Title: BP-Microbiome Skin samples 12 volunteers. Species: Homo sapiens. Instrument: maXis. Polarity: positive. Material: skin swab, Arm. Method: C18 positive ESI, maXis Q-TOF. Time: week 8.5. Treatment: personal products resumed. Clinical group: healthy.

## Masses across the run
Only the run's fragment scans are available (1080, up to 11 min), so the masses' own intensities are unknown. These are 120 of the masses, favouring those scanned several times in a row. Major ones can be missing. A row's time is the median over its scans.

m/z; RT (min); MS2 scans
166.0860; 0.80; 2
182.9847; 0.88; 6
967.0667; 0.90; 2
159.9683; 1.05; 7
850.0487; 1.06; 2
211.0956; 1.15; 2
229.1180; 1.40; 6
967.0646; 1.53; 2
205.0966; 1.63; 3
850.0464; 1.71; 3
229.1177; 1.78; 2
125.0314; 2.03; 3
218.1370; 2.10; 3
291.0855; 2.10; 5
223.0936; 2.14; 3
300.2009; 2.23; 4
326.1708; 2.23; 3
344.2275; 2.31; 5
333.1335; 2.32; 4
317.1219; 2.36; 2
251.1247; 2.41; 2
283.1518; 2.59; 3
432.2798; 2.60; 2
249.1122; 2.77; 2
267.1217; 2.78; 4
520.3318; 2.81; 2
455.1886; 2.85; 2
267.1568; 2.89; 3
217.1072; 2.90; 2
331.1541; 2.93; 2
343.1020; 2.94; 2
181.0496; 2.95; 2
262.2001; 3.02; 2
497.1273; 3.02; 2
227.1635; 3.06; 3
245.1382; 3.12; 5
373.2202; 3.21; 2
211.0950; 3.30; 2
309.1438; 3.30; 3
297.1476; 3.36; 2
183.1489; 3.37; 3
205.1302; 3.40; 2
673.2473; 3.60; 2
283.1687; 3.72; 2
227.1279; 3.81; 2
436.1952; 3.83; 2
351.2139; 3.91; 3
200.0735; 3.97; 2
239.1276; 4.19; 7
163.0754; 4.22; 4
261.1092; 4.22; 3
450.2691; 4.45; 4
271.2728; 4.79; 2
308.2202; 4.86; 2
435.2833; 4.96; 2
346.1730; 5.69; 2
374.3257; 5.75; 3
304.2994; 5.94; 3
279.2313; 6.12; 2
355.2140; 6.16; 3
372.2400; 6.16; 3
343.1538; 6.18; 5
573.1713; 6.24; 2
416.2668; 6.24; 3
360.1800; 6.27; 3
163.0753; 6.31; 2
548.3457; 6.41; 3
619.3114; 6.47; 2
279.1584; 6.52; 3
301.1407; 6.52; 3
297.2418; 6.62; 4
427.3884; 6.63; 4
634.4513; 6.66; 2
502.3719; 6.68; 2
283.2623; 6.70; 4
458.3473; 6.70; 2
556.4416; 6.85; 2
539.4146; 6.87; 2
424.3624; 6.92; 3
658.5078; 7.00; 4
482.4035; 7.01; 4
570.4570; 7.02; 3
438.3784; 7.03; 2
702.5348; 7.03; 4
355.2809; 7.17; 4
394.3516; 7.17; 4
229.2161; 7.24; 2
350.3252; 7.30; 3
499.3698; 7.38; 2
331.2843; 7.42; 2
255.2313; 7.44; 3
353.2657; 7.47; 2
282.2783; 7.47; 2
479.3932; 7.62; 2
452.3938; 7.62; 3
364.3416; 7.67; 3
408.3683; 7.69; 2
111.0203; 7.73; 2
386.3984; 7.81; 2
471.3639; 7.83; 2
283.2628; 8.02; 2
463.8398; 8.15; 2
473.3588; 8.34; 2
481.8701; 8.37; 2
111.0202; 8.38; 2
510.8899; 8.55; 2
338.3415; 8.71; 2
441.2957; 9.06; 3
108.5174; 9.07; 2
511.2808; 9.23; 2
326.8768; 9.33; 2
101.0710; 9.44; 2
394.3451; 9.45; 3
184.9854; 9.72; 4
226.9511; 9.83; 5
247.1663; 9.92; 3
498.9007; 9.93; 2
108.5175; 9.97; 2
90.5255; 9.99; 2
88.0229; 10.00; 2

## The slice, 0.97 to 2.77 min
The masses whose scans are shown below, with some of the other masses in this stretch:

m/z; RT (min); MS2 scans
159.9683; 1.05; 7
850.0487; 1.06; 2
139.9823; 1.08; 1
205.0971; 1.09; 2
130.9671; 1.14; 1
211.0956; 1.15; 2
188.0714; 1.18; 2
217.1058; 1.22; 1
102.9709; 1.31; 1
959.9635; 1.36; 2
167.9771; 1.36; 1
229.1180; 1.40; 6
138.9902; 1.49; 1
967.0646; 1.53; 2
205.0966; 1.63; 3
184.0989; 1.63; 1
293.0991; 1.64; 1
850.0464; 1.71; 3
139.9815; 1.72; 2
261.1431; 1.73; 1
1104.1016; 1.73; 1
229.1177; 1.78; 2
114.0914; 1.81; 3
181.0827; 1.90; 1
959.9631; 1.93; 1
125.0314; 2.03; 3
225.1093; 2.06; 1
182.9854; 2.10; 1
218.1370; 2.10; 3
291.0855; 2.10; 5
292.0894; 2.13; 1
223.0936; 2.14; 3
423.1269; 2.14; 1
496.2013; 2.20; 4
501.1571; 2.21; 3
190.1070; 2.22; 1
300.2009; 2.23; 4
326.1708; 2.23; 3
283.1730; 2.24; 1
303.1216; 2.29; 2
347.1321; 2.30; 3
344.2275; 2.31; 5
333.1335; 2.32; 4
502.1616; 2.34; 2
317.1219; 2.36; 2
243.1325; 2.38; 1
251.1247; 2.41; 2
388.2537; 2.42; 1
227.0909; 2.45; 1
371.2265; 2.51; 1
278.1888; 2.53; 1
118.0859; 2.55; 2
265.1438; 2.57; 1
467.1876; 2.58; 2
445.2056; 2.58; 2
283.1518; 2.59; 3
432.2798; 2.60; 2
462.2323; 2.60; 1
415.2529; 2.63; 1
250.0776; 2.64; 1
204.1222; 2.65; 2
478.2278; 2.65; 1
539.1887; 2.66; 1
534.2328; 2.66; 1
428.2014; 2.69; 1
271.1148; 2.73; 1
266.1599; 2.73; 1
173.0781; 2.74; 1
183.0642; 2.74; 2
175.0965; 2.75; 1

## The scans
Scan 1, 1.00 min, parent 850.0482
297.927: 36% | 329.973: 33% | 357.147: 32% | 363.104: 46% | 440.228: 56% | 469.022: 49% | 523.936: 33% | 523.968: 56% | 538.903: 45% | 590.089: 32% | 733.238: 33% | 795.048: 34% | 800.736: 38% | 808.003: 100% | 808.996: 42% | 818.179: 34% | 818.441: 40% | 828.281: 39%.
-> Precursor loses C3H6 to 808.003. No formula scored well. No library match.

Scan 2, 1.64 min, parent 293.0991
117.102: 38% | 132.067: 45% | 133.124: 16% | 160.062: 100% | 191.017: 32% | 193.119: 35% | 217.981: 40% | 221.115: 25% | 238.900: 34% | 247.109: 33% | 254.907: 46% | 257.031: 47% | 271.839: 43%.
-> Likely EDTA, O=C(O)CN(CCN(CC(=O)O)CC(=O)O)CC(=O)O (C10H16N2O8, [M+H]+).

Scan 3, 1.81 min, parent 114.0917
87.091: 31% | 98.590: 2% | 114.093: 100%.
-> Best ion formula, uncertain: C6H12NO+. Another ion of the same compound would help confirm this.

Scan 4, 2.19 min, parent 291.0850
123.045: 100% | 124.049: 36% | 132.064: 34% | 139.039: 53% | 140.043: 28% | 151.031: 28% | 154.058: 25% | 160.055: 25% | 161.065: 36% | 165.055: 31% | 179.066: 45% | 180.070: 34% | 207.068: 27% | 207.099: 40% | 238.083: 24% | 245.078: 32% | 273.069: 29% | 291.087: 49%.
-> The ion is C15H15O6+. May be an in-source fragment. Some main peaks are unassigned, so the spectrum may be mixed.

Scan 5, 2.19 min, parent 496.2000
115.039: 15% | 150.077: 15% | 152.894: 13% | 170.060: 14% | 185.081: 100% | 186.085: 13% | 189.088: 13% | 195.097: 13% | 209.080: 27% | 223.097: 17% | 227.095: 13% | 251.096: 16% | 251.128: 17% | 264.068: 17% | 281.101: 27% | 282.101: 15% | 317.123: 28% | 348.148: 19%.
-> [M+NH4]+ of C20H30O13; a weak lead is Kelampayoside A, COc1cc(OC2OC(COC3OCC(O)(CO)C3O)C(O)C(O)C2O)cc(OC)c1OC or something close to it. Estimated probability 0.58.
Ranked candidates for C20H30O13 [M+NH4]+:
- COc1cc(OC2OC(COC3OCC(O)C(O)C3O)C(O)C(O)C2O)cc(OC)c1OC 0.13
- Kelampayoside A, COc1cc(OC2OC(COC3OCC(O)(CO)C3O)C(O)C(O)C2O)cc(OC)c1OC 0.13
- something else 0.74
Assigned peaks:
- 348.148: C11H26NO11+
- 317.123: C14H21O8+
- 251.128: C14H19O4+
- 223.097: C12H15O4+
- 209.080: C11H13O4+
- 185.081: C9H13O4+
- 170.060: C11H8NO+
- 150.077: C5H12NO4+
- 115.039: C5H7O3+

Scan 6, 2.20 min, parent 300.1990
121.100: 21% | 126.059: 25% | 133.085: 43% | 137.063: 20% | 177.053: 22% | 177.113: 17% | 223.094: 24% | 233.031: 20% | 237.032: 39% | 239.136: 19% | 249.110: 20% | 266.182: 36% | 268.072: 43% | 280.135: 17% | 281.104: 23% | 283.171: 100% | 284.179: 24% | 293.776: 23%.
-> Best ion formula, uncertain: C12H30NO7+. This scan alone may not settle the call. Some main peaks are unassigned, so the spectrum may be mixed.

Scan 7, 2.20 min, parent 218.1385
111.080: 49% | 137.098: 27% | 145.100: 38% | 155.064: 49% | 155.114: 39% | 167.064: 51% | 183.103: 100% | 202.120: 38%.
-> Best ion formula, uncertain: C10H20NO4+.

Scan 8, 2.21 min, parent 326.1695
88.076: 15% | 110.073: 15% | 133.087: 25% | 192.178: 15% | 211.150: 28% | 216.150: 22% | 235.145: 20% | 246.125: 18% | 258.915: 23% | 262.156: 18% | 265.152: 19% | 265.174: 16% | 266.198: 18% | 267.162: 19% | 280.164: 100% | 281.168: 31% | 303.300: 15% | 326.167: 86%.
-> Best ion formula, uncertain: C15H24N3O5+. This scan alone may not settle the call.

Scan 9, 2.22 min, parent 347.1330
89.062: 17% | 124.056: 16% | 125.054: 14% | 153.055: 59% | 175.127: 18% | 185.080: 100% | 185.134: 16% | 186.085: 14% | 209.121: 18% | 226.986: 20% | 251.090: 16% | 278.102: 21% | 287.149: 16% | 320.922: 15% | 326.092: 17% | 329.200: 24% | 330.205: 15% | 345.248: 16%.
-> Best ion formula, uncertain: C15H23O9+. May be an in-source fragment.

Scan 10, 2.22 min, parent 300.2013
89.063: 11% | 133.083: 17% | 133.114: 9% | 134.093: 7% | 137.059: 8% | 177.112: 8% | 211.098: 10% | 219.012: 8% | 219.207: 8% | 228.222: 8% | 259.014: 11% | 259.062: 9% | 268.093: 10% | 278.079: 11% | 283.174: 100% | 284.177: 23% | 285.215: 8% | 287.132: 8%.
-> Best ion formula, uncertain: C12H30NO7+. Another ion of the same compound would help confirm this. Estimated probability 0.87.
Assigned peaks:
- 283.174: C12H27O7+ loss of NH3
- 137.059: C8H9O2+

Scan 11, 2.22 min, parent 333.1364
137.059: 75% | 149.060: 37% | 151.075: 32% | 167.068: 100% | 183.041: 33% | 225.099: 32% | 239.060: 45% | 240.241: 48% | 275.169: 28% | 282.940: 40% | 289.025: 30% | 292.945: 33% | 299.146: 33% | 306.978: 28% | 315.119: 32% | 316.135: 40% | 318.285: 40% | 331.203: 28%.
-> Best ion formula, uncertain: C18H21O6+. This scan alone may not settle the call. Some main peaks are unassigned, so the spectrum may be mixed.

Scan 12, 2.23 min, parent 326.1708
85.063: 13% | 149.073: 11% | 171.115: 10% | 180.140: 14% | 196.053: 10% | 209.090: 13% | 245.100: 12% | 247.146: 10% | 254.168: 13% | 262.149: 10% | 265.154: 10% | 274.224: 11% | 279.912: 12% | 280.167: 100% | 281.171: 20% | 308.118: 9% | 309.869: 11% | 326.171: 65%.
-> Ion C15H24N3O5+, likely [M+H]+ of C15H23N3O5; structure open. Estimated probability 0.76. Class: Carboxylic acids and derivatives. This scan alone may not settle the call.
Ranked candidates for C15H23N3O5 [M+H]+:
- O=C(O)CCCCCCCC(=O)NC(Cc1cnc[nH]1)C(=O)O (in silico) 0.14
- something else 0.86
Assigned peaks:
- 326.171: C15H24N3O5+ (precursor)
- 280.167: C14H22N3O3+ loss of CH2O2
- 265.154: C14H21N2O3+ loss of CH3NO2

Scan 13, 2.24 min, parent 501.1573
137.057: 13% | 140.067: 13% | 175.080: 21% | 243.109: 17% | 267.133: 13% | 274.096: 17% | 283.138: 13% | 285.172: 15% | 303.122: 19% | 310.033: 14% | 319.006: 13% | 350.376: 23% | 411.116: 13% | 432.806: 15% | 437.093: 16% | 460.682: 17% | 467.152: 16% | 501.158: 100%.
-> Appears at about the same time as scan 5, and the two masses fit one molecule, C20H30O13, as [M+NH4]+ there and [M+Na]+ here. That would make the ion C20H30NaO13+.

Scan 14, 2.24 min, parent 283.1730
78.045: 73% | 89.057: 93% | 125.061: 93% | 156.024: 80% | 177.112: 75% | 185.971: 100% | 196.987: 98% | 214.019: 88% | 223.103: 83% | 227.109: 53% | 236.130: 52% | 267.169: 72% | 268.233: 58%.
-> The ion is C12H27O7+. This scan alone may not settle the call. Some main peaks are unassigned, so the spectrum may be mixed.

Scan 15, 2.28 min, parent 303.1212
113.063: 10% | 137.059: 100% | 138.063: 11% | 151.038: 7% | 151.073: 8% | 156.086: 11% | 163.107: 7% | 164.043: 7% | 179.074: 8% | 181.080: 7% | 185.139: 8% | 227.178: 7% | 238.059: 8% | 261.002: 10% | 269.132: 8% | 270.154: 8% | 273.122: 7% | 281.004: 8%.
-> Best ion formula, uncertain: C17H19O5+. This scan alone may not settle the call. Estimated probability 0.86.
Assigned peaks:
- 151.038: C8H7O3+
- 137.059: C8H9O2+

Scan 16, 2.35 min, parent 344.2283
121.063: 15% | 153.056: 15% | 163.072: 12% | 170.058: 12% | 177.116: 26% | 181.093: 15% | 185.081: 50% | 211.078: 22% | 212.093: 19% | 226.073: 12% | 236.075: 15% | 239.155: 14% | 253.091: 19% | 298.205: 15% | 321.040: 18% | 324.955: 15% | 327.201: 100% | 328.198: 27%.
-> The ion is C14H34NO8+. This scan alone may not settle the call.

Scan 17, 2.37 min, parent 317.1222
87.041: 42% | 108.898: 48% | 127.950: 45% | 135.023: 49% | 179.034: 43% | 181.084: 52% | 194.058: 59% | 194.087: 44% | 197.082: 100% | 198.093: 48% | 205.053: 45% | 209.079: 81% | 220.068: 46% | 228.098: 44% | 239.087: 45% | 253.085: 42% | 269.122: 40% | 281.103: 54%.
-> Best ion formula, uncertain: C14H21O8+. This scan alone may not settle the call. Some main peaks are unassigned, so the spectrum may be mixed.

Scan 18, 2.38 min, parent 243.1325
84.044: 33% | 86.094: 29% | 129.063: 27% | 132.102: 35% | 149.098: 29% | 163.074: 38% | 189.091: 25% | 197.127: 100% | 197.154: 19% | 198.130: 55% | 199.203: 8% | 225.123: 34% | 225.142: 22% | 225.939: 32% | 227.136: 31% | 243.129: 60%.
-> Precursor loses H2O to 225.123, CH2O2 to 197.127. No formula scored well. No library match.

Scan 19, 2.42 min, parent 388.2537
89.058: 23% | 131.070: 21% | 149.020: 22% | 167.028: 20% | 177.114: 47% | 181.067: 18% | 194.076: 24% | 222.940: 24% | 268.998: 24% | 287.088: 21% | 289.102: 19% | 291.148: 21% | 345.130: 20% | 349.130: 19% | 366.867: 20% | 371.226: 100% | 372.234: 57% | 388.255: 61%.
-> Best ion formula, uncertain: C16H38NO9+. This scan alone may not settle the call. Some main peaks are unassigned, so the spectrum may be mixed.

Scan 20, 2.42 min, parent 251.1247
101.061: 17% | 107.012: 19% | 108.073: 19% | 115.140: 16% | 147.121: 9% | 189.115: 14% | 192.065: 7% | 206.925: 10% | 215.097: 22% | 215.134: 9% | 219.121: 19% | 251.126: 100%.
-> Best ion formula, uncertain: C12H20NaO4+. This scan alone may not settle the call.

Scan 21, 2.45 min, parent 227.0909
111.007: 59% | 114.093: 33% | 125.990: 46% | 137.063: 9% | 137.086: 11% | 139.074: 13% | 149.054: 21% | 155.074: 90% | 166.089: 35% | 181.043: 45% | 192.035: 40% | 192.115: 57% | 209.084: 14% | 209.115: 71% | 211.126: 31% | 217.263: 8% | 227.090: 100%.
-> The ion is C11H15O5+. This scan alone may not settle the call. Some main peaks are unassigned, so the spectrum may be mixed.

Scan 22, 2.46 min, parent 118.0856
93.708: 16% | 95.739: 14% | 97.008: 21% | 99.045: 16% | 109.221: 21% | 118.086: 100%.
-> Best ion formula, uncertain: C5H12NO2+. This scan alone may not settle the call.

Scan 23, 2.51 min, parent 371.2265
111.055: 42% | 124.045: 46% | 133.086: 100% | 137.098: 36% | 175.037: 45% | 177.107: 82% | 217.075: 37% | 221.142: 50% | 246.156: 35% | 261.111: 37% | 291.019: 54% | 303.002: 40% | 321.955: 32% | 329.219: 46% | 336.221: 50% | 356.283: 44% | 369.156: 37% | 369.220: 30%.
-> The ion is C16H35O9+. This scan alone may not settle the call. Some main peaks are unassigned, so the spectrum may be mixed.

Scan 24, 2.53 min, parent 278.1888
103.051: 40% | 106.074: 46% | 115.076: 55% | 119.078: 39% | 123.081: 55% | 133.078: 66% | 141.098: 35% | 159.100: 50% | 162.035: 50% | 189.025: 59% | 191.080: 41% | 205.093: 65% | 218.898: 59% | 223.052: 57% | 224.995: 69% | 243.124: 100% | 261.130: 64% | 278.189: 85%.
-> Best ion formula, uncertain: C20H24N+. This scan alone may not settle the call. Some main peaks are unassigned, so the spectrum may be mixed.

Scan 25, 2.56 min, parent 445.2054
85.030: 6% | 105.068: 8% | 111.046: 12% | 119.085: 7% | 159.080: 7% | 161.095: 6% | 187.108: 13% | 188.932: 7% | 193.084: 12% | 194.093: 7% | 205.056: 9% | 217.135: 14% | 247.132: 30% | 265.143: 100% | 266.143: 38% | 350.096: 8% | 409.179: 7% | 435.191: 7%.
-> [M+H]+ of C21H32O10; a weak lead is dihydrophaseic acid 4-O-glucoside, CC(C=CC1(O)C2(C)COC1(C)CC(OC1OC(CO)C(O)C(O)C1O)C2)=CC(=O)O or something close to it. Estimated probability 0.59.
Assigned peaks:
- 265.143: C15H21O4+
- 247.132: C15H19O3+
- 193.084: C11H13O3+
- 161.095: C11H13O+
- 159.080: C11H11O+
- 119.085: C9H11+
- 85.030: C4H5O2+

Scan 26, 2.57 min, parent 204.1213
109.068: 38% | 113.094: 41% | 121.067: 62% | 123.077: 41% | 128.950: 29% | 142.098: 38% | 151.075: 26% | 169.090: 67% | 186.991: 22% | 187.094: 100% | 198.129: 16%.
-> The ion is C9H18NO4+. This scan alone may not settle the call. Some main peaks are unassigned, so the spectrum may be mixed.

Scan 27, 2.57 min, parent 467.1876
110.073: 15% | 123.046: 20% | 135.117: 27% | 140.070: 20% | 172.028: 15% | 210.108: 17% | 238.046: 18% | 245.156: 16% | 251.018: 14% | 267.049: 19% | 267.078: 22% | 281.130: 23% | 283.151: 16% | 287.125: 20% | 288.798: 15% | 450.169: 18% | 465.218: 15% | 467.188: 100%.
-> Elutes with scan 25, and the two masses fit one molecule, C21H32O10, as [M+H]+ there and [M+Na]+ here. So this ion is probably C21H32NaO10+.

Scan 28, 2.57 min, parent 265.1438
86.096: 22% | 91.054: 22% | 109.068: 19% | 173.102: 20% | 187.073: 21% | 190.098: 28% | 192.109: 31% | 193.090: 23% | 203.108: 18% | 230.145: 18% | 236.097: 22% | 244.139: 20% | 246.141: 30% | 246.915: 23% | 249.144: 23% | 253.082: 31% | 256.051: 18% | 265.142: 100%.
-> By mass alone: 173.102 C6H13N4O2+, 86.096 C5H12N+. Commonly read as 86.096 (leucine or isoleucine immonium), though other structures fit. No formula scored well. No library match.

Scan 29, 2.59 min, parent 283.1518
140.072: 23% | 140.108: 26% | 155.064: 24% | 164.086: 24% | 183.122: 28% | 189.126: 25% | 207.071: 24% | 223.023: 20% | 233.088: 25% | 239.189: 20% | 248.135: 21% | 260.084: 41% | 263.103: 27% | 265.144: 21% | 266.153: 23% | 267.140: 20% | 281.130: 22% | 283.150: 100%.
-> By mass alone: 140.108 C8H14NO+. No formula scored well. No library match.

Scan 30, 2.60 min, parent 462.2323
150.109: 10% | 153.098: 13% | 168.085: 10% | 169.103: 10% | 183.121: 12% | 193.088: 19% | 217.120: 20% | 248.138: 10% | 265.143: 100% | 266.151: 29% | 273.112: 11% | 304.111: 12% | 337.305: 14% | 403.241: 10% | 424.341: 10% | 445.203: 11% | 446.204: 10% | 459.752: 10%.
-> Comes out with scan 25, and together they fit one molecule, C21H32O10, as [M+H]+ there and [M+NH4]+ here. The ion is then C21H36NO10+.
Ranked candidates for C21H32O10 [M+NH4]+:
- dihydrophaseic acid 4-O-glucoside, CC(C=CC1(O)C2(C)COC1(C)CC(OC1OC(CO)C(O)C(O)C1O)C2)=CC(=O)O 0.24
- something else 0.76
Assigned peaks:
- 446.204: C20H32NO10+ loss of CH4
- 445.203: C21H33O10+ loss of NH3
- 265.143: C15H21O4+
- 217.120: C14H17O2+
- 169.103: C13H13+
- 168.085: C5H14NO5+

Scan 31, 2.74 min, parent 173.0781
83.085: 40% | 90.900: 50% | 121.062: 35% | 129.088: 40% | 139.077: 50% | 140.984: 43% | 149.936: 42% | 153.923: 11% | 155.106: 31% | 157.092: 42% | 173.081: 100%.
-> Precursor loses CO2 to 129.088. No formula scored well. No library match.

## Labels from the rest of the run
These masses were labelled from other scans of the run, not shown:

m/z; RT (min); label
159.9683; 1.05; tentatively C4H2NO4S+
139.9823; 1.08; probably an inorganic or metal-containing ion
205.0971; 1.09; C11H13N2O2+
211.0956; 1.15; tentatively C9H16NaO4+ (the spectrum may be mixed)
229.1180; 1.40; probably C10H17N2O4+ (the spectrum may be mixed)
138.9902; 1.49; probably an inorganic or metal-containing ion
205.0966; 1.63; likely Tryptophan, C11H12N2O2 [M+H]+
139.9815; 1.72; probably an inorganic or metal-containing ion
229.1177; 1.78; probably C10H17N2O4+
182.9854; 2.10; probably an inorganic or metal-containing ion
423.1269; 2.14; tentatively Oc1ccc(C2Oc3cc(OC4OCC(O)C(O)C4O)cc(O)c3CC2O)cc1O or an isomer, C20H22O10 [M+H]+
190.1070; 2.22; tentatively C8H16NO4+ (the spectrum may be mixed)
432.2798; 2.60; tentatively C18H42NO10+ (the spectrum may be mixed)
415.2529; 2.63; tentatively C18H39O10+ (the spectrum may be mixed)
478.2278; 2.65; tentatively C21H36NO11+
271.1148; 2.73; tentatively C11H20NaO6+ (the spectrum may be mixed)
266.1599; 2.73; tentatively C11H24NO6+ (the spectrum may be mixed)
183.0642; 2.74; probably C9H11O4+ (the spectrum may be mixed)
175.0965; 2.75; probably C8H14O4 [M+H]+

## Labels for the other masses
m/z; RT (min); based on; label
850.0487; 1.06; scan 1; unassigned
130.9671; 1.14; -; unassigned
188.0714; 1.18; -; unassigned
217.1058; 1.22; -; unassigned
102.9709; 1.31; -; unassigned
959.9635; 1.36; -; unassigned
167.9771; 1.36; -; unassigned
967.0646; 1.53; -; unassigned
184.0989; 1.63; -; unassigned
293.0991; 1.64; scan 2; likely EDTA, C10H16N2O8 [M+H]+, usually a lab contaminant
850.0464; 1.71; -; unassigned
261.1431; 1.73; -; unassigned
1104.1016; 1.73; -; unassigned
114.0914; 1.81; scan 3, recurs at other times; tentatively C6H12NO+ (perhaps background, or a peak's tail)
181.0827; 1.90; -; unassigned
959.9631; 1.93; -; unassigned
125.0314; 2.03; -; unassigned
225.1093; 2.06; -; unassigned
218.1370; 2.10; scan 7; tentatively C10H20NO4+
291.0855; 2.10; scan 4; probably C15H15O6+ (the spectrum may be mixed)
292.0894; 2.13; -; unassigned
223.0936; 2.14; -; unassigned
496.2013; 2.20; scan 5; tentatively Kelampayoside A or an isomer, C20H30O13 [M+NH4]+
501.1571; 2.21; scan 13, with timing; probably [M+Na]+ of the molecule that gives 496.2013 (tentatively Kelampayoside A or an isomer)
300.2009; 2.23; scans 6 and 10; tentatively C12H30NO7+ (the spectrum may be mixed)
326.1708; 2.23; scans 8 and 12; probably C15H23N3O5 [M+H]+
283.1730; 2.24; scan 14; probably C12H27O7+ (the spectrum may be mixed)
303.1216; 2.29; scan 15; tentatively C17H19O5+
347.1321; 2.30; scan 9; tentatively C15H23O9+
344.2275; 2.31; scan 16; probably C14H34NO8+
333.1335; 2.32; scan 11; tentatively C18H21O6+ (the spectrum may be mixed)
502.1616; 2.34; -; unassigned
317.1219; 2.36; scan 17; tentatively C14H21O8+ (the spectrum may be mixed)
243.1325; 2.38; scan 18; unassigned
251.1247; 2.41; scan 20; tentatively C12H20NaO4+
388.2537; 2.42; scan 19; tentatively C16H38NO9+ (the spectrum may be mixed)
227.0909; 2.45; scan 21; probably C11H15O5+ (the spectrum may be mixed)
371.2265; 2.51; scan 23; probably C16H35O9+ (the spectrum may be mixed)
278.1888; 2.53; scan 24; tentatively C20H24N+ (the spectrum may be mixed)
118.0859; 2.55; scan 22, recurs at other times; tentatively C5H12NO2+ (perhaps background, or a peak's tail)
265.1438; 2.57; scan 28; unassigned
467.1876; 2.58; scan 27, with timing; probably [M+Na]+ of the molecule that gives 445.2056 (tentatively dihydrophaseic acid 4-O-glucoside or an isomer)
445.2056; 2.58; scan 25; tentatively dihydrophaseic acid 4-O-glucoside or an isomer, C21H32O10 [M+H]+
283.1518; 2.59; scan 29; unassigned
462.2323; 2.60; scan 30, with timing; probably [M+NH4]+ of the molecule that gives 445.2056 (tentatively dihydrophaseic acid 4-O-glucoside or an isomer)
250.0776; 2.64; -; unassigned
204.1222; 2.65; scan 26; probably C9H18NO4+ (the spectrum may be mixed)
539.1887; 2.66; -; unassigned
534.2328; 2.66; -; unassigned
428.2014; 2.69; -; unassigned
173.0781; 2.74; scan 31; unassigned

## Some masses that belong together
- At 2.20 min, 2 masses probably come from one molecule, tentatively Kelampayoside A or an isomer (C20H30O13): 496.2013 [M+NH4]+ and 501.1571 [M+Na]+.
- At 2.58 min, 3 masses probably come from one molecule, tentatively dihydrophaseic acid 4-O-glucoside or an isomer (C21H32O10): 445.2056 [M+H]+, 467.1876 [M+Na]+ and 462.2323 [M+NH4]+.